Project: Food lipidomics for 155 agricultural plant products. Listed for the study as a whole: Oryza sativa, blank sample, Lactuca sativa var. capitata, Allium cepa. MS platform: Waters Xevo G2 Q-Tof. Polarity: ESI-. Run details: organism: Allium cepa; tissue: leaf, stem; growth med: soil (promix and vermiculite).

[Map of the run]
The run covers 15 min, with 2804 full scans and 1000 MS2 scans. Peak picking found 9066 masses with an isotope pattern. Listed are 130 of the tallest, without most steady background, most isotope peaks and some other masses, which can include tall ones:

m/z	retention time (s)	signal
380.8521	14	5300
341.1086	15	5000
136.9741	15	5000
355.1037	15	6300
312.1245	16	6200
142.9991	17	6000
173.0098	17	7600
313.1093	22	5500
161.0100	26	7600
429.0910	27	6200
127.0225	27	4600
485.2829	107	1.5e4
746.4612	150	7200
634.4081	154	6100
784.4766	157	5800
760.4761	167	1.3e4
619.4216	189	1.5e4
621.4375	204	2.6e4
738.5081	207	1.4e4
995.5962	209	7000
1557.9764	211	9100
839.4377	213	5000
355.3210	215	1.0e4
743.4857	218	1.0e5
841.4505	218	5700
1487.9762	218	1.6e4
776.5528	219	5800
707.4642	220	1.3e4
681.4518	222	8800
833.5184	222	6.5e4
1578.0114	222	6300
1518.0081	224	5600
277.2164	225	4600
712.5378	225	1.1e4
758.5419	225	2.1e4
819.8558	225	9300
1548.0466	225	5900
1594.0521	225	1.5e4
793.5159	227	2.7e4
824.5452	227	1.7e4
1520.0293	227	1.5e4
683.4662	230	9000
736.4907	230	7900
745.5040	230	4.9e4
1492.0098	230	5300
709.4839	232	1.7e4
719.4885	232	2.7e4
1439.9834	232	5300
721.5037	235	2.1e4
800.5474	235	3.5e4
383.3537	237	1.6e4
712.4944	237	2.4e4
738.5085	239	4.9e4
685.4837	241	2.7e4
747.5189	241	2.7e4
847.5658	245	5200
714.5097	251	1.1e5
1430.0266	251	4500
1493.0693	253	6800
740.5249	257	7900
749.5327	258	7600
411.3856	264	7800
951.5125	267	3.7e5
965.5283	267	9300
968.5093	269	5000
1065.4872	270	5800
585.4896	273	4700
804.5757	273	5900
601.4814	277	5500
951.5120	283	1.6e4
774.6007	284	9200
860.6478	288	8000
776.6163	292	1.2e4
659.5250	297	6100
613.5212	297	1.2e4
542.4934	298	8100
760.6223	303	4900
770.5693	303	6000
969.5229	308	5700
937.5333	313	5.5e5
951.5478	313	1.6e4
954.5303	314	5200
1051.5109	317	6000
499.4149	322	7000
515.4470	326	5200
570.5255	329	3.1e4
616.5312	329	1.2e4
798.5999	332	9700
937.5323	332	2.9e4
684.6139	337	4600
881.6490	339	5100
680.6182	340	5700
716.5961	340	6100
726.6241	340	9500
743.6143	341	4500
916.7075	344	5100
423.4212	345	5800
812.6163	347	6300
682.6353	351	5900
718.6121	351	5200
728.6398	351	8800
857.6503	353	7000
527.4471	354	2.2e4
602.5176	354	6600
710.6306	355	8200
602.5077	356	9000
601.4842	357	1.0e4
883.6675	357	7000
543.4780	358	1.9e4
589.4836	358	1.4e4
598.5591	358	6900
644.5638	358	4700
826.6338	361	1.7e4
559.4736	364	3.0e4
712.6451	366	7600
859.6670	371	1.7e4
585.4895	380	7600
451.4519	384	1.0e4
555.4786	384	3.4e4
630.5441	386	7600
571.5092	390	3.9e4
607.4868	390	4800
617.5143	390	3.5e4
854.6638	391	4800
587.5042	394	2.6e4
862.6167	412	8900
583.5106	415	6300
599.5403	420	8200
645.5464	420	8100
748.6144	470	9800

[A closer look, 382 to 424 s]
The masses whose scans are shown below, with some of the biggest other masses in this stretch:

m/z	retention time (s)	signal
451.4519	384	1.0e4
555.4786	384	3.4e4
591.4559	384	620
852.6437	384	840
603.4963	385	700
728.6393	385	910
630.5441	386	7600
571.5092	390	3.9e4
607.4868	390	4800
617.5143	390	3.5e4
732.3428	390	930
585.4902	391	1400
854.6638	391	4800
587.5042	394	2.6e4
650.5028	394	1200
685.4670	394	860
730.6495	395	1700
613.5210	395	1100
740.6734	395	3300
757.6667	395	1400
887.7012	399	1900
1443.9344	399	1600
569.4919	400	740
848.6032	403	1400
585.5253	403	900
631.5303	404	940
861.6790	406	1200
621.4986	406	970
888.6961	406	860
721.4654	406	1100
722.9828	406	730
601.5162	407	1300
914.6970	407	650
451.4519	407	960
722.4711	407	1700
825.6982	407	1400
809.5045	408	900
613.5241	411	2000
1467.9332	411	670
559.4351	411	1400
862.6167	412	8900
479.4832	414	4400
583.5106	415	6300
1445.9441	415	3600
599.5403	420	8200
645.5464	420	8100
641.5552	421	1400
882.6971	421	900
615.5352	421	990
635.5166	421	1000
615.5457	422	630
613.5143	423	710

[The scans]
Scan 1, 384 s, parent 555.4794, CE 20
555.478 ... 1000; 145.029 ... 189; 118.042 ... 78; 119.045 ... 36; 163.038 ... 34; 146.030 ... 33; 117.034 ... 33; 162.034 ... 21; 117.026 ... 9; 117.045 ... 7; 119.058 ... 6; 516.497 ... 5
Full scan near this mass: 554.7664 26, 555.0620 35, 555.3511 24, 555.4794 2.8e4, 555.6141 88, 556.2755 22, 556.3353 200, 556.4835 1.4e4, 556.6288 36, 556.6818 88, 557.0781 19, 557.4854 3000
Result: [M-H]- of C37H64O3; a weak lead is octacosyl 3-(4-hydroxyphenyl)prop-2-enoate, CCCCCCCCCCCCCCCCCCCCCCCCCCCCOC(=O)C=Cc1ccc(O)cc1 or something close to it. This scan alone may not settle the call.
Peak formulas, by exact mass:
117.034 = C8H5O-
145.029 = C9H5O2-
555.478 = C37H63O3- precursor

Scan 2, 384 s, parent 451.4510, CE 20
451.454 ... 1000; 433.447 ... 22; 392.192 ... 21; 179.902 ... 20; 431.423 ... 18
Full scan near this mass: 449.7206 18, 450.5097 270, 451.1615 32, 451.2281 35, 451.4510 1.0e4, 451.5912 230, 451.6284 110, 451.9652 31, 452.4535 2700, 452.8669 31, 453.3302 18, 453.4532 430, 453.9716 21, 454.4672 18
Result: The ion is C30H59O2-. This scan alone may not settle the call.

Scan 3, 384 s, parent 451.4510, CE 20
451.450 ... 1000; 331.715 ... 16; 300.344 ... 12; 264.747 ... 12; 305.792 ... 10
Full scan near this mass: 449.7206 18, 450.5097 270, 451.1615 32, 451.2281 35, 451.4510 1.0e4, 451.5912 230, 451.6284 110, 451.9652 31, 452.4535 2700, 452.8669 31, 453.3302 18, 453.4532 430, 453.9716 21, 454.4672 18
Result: Best ion formula, uncertain: C30H59O2-. This scan alone may not settle the call.

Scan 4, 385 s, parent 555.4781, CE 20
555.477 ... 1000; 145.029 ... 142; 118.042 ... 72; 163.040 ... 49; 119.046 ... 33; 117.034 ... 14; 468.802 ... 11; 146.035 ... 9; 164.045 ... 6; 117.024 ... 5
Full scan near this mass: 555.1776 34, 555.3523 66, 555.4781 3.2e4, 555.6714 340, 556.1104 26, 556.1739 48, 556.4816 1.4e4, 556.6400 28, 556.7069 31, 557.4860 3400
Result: [M-H]- of C37H64O3; probably octacosyl 3-(4-hydroxyphenyl)prop-2-enoate, CCCCCCCCCCCCCCCCCCCCCCCCCCCCOC(=O)C=Cc1ccc(O)cc1 or a near isomer.
Peak formulas, by exact mass:
117.034 = C8H5O-
145.029 = C9H5O2-
163.040 = C9H7O3-
555.477 = C37H63O3- precursor

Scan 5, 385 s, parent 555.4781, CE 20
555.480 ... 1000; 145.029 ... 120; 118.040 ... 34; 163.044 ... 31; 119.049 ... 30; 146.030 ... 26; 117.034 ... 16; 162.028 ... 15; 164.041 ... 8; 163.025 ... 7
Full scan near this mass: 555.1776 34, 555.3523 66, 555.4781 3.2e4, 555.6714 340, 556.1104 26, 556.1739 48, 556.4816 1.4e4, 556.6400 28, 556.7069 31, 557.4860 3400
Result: [M-H]- of C37H64O3; a weak lead is octacosyl 3-(4-hydroxyphenyl)prop-2-enoate, CCCCCCCCCCCCCCCCCCCCCCCCCCCCOC(=O)C=Cc1ccc(O)cc1 or something close to it. This scan alone may not settle the call.
Peak formulas, by exact mass:
117.034 = C8H5O-
119.049 = C8H7O-
145.029 = C9H5O2-
555.480 = C37H63O3- precursor

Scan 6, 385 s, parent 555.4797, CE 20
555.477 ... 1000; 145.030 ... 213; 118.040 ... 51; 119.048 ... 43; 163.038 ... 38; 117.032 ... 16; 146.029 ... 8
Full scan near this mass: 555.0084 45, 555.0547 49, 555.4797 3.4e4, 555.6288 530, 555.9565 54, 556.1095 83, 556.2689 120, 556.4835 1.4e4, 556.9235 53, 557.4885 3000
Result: [M-H]- of C37H64O3; a weak lead is octacosyl 3-(4-hydroxyphenyl)prop-2-enoate, CCCCCCCCCCCCCCCCCCCCCCCCCCCCOC(=O)C=Cc1ccc(O)cc1 or something close to it. This scan alone may not settle the call.
Peak formulas, by exact mass:
145.030 = C9H5O2-
555.477 = C37H63O3- precursor

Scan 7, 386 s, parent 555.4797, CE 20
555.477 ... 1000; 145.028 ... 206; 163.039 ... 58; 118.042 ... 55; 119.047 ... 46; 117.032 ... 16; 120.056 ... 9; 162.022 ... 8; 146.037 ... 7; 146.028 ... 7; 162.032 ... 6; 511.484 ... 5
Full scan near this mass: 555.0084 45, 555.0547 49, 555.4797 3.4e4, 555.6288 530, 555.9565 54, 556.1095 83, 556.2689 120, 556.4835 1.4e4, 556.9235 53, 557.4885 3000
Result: The ion is C37H63O3-. This scan alone may not settle the call.

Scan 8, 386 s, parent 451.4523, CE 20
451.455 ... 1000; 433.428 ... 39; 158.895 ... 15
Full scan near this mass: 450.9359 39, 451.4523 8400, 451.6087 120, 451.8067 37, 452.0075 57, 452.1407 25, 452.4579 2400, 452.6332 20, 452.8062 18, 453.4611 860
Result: The ion is C30H59O2-. This scan alone may not settle the call.

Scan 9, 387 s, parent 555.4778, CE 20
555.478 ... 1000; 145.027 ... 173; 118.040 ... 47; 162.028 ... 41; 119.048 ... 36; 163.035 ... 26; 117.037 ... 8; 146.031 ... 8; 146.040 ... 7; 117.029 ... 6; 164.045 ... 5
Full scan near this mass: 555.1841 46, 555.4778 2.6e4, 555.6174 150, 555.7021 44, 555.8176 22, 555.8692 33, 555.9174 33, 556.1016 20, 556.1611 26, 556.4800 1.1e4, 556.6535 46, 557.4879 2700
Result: The ion is C37H63O3-. This scan alone may not settle the call.

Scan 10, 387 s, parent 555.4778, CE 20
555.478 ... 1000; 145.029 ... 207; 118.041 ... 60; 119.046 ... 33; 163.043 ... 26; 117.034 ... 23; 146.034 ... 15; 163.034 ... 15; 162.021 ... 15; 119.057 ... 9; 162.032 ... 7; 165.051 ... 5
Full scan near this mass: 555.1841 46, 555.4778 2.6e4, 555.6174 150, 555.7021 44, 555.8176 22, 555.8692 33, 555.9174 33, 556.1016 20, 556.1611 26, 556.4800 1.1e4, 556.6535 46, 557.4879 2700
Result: [M-H]- of C37H64O3; a weak lead is octacosyl 3-(4-hydroxyphenyl)prop-2-enoate, CCCCCCCCCCCCCCCCCCCCCCCCCCCCOC(=O)C=Cc1ccc(O)cc1 or something close to it. Class: Cinnamic acids and derivatives.
Peak formulas, by exact mass:
117.034 = C8H5O-
145.029 = C9H5O2-
555.478 = C37H63O3- precursor

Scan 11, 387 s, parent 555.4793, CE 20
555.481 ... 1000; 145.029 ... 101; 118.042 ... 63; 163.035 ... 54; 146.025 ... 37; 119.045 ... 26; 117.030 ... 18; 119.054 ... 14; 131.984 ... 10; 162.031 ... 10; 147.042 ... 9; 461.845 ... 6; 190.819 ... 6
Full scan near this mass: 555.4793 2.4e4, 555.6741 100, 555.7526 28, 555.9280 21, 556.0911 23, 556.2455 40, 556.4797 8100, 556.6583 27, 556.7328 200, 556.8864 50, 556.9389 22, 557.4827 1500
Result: [M-H]- of C37H64O3; a weak lead is octacosyl 3-(4-hydroxyphenyl)prop-2-enoate, CCCCCCCCCCCCCCCCCCCCCCCCCCCCOC(=O)C=Cc1ccc(O)cc1 or something close to it. This scan alone may not settle the call.
Peak formulas, by exact mass:
145.029 = C9H5O2-
555.481 = C37H63O3- precursor

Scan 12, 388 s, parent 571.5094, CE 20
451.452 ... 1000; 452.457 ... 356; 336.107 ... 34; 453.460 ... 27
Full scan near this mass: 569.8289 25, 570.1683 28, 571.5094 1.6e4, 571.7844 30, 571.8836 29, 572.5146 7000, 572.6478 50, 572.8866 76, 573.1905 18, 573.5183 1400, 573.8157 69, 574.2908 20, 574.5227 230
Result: [M-H]- of C38H68O3; a weak lead is 2(4-hydroxyphenyl)ethyl triacontanoate, CCCCCCCCCCCCCCCCCCCCCCCCCCCCCC(=O)OCCc1ccc(O)cc1 or something close to it. Class: Phenols.
Peak formulas, by exact mass:
451.452 = C30H59O2- (loss of C8H8O)

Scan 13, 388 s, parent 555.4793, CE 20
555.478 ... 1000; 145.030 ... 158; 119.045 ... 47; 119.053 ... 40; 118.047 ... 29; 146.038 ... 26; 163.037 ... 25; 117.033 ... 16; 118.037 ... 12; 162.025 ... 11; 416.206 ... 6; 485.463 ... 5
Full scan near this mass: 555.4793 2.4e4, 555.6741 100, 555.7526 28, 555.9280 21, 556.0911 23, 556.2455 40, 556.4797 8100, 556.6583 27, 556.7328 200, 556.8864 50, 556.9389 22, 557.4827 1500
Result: [M-H]- of C37H64O3; a weak lead is octacosyl 3-(4-hydroxyphenyl)prop-2-enoate, CCCCCCCCCCCCCCCCCCCCCCCCCCCCOC(=O)C=Cc1ccc(O)cc1 or something close to it. This scan alone may not settle the call.
Peak formulas, by exact mass:
117.033 = C8H5O-
145.030 = C9H5O2-
555.478 = C37H63O3- precursor

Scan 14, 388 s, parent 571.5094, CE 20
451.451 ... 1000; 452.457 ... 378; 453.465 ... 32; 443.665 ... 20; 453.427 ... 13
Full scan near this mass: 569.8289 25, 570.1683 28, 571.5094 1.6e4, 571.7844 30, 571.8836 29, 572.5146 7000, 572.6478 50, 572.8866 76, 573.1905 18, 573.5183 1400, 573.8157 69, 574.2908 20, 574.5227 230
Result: [M-H]- of C38H68O3; a weak lead is 2(4-hydroxyphenyl)ethyl triacontanoate, CCCCCCCCCCCCCCCCCCCCCCCCCCCCCC(=O)OCCc1ccc(O)cc1 or something close to it. Class: Phenols.
Peak formulas, by exact mass:
451.451 = C30H59O2- (loss of C8H8O)

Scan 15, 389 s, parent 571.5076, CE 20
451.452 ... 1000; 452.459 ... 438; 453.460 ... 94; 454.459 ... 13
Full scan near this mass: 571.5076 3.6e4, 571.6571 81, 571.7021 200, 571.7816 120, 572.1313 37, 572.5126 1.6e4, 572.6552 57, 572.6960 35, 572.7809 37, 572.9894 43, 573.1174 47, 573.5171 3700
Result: [M-H]- of C38H68O3; a weak lead is 2(4-hydroxyphenyl)ethyl triacontanoate, CCCCCCCCCCCCCCCCCCCCCCCCCCCCCC(=O)OCCc1ccc(O)cc1 or something close to it.
Peak formulas, by exact mass:
451.452 = C30H59O2- (loss of C8H8O)

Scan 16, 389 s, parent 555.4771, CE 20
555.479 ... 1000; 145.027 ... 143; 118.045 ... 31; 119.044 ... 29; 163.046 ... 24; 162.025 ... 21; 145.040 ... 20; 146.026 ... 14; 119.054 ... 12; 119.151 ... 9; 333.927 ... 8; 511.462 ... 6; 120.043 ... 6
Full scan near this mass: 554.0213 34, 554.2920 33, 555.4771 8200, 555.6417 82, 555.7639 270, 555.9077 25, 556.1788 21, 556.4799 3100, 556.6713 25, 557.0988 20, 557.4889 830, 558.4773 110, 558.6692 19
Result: The ion is C37H63O3-. This scan alone may not settle the call.

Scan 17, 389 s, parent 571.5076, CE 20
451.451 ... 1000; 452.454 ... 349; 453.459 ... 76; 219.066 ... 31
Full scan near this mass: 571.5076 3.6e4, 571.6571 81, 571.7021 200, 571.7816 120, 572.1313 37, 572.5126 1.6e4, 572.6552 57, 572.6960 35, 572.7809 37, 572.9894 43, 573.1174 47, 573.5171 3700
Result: C38H67O3-; most likely C38H68O3 as [M-H]-. No structure assigned. This scan alone may not settle the call.
Possible structures for C38H68O3 [M-H]- (probability):
2(4-hydroxyphenyl)ethyl triacontanoate, CCCCCCCCCCCCCCCCCCCCCCCCCCCCCC(=O)OCCc1ccc(O)cc1, p=24%
something else, p=76%
Peak formulas, by exact mass:
451.451 = C30H59O2- (loss of C8H8O)

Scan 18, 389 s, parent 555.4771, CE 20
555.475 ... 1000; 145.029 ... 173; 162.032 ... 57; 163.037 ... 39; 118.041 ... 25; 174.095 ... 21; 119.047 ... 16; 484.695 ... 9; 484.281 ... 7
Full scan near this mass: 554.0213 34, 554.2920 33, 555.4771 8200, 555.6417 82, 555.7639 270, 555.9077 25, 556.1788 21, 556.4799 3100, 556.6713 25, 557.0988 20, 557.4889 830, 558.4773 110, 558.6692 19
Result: [M-H]- of C37H64O3; a weak lead is octacosyl 3-(4-hydroxyphenyl)prop-2-enoate, CCCCCCCCCCCCCCCCCCCCCCCCCCCCOC(=O)C=Cc1ccc(O)cc1 or something close to it. This scan alone may not settle the call.
Peak formulas, by exact mass:
145.029 = C9H5O2-
555.475 = C37H63O3- precursor

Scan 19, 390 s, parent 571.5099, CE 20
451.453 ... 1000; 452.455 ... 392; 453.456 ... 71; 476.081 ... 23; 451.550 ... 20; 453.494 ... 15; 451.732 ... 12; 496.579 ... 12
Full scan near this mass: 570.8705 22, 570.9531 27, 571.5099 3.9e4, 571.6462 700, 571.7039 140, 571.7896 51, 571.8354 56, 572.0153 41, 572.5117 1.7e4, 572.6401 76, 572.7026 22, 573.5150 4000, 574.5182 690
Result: C38H67O3-; most likely C38H68O3 as [M-H]-. No structure assigned. This scan alone may not settle the call.
Possible structures for C38H68O3 [M-H]- (probability):
2(4-hydroxyphenyl)ethyl triacontanoate, CCCCCCCCCCCCCCCCCCCCCCCCCCCCCC(=O)OCCc1ccc(O)cc1, p=24%
something else, p=76%
Peak formulas, by exact mass:
451.453 = C30H59O2- (loss of C8H8O)

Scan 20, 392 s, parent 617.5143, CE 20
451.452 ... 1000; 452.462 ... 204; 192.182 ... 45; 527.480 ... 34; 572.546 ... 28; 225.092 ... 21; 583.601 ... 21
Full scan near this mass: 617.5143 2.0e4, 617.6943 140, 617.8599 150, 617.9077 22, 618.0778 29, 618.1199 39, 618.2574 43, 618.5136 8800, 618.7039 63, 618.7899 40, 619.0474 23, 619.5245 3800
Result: Appears at about the same time as scan 12, and the two masses fit one molecule, C38H68O3, as [M-H]- there and [M+HCOO]- here. That would make the ion C39H69O5-.
Peak formulas, by exact mass:
451.452 = C30H59O2- (loss of C9H10O3)

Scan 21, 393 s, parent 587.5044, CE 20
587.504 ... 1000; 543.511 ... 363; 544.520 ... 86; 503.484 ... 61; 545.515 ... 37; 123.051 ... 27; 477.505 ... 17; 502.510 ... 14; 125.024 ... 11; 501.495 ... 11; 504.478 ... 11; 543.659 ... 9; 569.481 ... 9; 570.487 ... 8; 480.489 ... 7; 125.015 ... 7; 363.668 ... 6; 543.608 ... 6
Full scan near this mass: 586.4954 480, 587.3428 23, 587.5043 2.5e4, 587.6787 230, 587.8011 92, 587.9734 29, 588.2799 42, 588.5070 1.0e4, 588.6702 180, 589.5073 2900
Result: C38H67O4-; most likely C38H68O4 as [M-H]-. No structure assigned.
Possible structures for C38H68O4 [M-H]- (probability):
CCCCCCCCCCCCCCCCCCCCCCCCCCCCCCCC(=O)c1c(O)cc(O)cc1O (in silico), p=11%
something else, p=89%
Peak formulas, by exact mass:
503.484 = C34H63O2- (loss of C4H4O2)
543.511 = C37H67O2- (loss of CO2)
587.504 = C38H67O4- precursor

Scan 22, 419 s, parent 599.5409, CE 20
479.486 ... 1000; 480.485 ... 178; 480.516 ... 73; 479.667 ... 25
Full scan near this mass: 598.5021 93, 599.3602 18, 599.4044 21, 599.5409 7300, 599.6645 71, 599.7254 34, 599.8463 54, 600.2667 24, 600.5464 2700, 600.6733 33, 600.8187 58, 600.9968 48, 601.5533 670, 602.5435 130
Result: C40H71O3-; most likely C40H72O3 as [M-H]-. No structure assigned.
Possible structures for C40H72O3 [M-H]- (probability):
2-(4-hydroxyphenyl)ethyl dotriacontanoate, CCCCCCCCCCCCCCCCCCCCCCCCCCCCCCCC(=O)OCCc1ccc(O)cc1, p=43%
something else, p=57%
Peak formulas, by exact mass:
479.486 = C32H63O2- (loss of C8H8O)

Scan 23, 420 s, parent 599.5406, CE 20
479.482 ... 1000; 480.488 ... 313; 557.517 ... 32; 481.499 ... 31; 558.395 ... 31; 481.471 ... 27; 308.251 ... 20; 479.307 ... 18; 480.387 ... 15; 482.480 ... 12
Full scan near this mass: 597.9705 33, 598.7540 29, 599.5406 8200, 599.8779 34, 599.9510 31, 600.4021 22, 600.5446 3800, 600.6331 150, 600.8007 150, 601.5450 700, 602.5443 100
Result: Best ion formula, uncertain: C40H71O3-.
Possible structures for C40H72O3 [M-H]- (probability):
2-(4-hydroxyphenyl)ethyl dotriacontanoate, CCCCCCCCCCCCCCCCCCCCCCCCCCCCCCCC(=O)OCCc1ccc(O)cc1, p=18%
something else, p=82%
Peak formulas, by exact mass:
479.482 = C32H63O2- (loss of C8H8O)

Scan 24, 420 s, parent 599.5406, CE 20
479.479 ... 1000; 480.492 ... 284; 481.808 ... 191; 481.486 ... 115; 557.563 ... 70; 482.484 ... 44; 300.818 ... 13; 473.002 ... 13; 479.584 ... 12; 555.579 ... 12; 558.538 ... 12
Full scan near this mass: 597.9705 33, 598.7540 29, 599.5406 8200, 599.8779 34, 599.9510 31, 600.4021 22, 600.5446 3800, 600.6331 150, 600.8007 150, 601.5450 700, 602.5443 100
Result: Best ion formula, uncertain: C40H71O3-. This scan alone may not settle the call.
Possible structures for C40H72O3 [M-H]- (probability):
2-(4-hydroxyphenyl)ethyl dotriacontanoate, CCCCCCCCCCCCCCCCCCCCCCCCCCCCCCCC(=O)OCCc1ccc(O)cc1, p=24%
something else, p=76%
Peak formulas, by exact mass:
479.479 = C32H63O2- (loss of C8H8O)

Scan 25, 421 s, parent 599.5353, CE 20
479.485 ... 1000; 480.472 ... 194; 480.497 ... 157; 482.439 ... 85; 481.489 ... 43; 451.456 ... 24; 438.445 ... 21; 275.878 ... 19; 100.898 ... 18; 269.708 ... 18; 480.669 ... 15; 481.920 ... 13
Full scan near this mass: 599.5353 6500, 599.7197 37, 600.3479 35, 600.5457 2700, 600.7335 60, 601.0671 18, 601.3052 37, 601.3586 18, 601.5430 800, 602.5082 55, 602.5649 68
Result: Best ion formula, uncertain: C40H71O3-. This scan alone may not settle the call.
Possible structures for C40H72O3 [M-H]- (probability):
2-(4-hydroxyphenyl)ethyl dotriacontanoate, CCCCCCCCCCCCCCCCCCCCCCCCCCCCCCCC(=O)OCCc1ccc(O)cc1, p=12%
something else, p=88%
Peak formulas, by exact mass:
479.485 = C32H63O2- (loss of C8H8O)

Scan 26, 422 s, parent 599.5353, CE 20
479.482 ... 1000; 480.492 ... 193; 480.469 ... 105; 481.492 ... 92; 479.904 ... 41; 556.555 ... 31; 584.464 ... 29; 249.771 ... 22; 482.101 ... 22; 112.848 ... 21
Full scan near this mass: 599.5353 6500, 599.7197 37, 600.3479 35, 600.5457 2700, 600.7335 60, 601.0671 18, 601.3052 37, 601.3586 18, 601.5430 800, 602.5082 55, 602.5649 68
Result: Best ion formula, uncertain: C40H71O3-. This scan alone may not settle the call.
Possible structures for C40H72O3 [M-H]- (probability):
2-(4-hydroxyphenyl)ethyl dotriacontanoate, CCCCCCCCCCCCCCCCCCCCCCCCCCCCCCCC(=O)OCCc1ccc(O)cc1, p=24%
something else, p=76%
Peak formulas, by exact mass:
479.482 = C32H63O2- (loss of C8H8O)

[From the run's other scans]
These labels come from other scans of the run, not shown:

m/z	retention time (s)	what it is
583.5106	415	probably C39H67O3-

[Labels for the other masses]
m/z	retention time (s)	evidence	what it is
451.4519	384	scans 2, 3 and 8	probably C30H59O2-
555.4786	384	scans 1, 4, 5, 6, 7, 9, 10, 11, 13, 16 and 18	likely octacosyl 3-(4-hydroxyphenyl)prop-2-enoate or an isomer, C37H64O3 [M-H]-
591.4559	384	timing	probably [M+Cl]- of the molecule that gives 555.4786 (likely octacosyl 3-(4-hydroxyphenyl)prop-2-enoate or an isomer)
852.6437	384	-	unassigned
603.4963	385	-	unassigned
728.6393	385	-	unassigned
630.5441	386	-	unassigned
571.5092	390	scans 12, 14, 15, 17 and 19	tentatively 2(4-hydroxyphenyl)ethyl triacontanoate or an isomer, C38H68O3 [M-H]-
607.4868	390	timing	probably [M+Cl]- of the molecule that gives 571.5092 (tentatively 2(4-hydroxyphenyl)ethyl triacontanoate or an isomer)
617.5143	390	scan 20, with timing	probably [M+HCOO]- of the molecule that gives 571.5092 (tentatively 2(4-hydroxyphenyl)ethyl triacontanoate or an isomer)
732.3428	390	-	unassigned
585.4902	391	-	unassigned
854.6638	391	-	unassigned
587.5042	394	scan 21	probably C38H68O4 [M-H]-
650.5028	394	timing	probably [M+NO3]- of the molecule that gives 587.5042 (C38H68O4)
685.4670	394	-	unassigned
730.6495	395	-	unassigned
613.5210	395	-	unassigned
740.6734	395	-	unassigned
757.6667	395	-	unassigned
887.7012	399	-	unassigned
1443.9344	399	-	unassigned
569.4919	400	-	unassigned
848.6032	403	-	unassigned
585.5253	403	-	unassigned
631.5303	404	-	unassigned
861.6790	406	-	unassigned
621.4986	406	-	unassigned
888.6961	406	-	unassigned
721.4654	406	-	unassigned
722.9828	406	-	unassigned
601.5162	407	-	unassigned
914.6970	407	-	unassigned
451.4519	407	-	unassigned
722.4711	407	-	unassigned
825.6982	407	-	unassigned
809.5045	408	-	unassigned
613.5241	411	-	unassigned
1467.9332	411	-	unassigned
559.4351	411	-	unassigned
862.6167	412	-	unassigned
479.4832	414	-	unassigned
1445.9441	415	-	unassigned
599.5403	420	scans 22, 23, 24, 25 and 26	probably C40H72O3 [M-H]-
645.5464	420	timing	probably [M+HCOO]- of the molecule that gives 599.5403 (C40H72O3)
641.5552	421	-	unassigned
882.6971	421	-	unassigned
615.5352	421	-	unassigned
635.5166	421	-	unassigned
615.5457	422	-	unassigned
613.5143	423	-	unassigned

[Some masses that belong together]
- At 384 s, 2 masses probably come from one molecule, likely octacosyl 3-(4-hydroxyphenyl)prop-2-enoate or an isomer (C37H64O3): 555.4786 [M-H]- and 591.4559 [M+Cl]-.
- At 390 s, 3 masses probably come from one molecule, tentatively 2(4-hydroxyphenyl)ethyl triacontanoate or an isomer (C38H68O3): 571.5092 [M-H]-, 617.5143 [M+HCOO]- and 607.4868 [M+Cl]-.
- At 394 s, 2 masses probably come from one molecule, C38H68O4: 587.5042 [M-H]- and 650.5028 [M+NO3]-.
- At 420 s, 2 masses probably come from one molecule, C40H72O3: 599.5403 [M-H]- and 645.5464 [M+HCOO]-.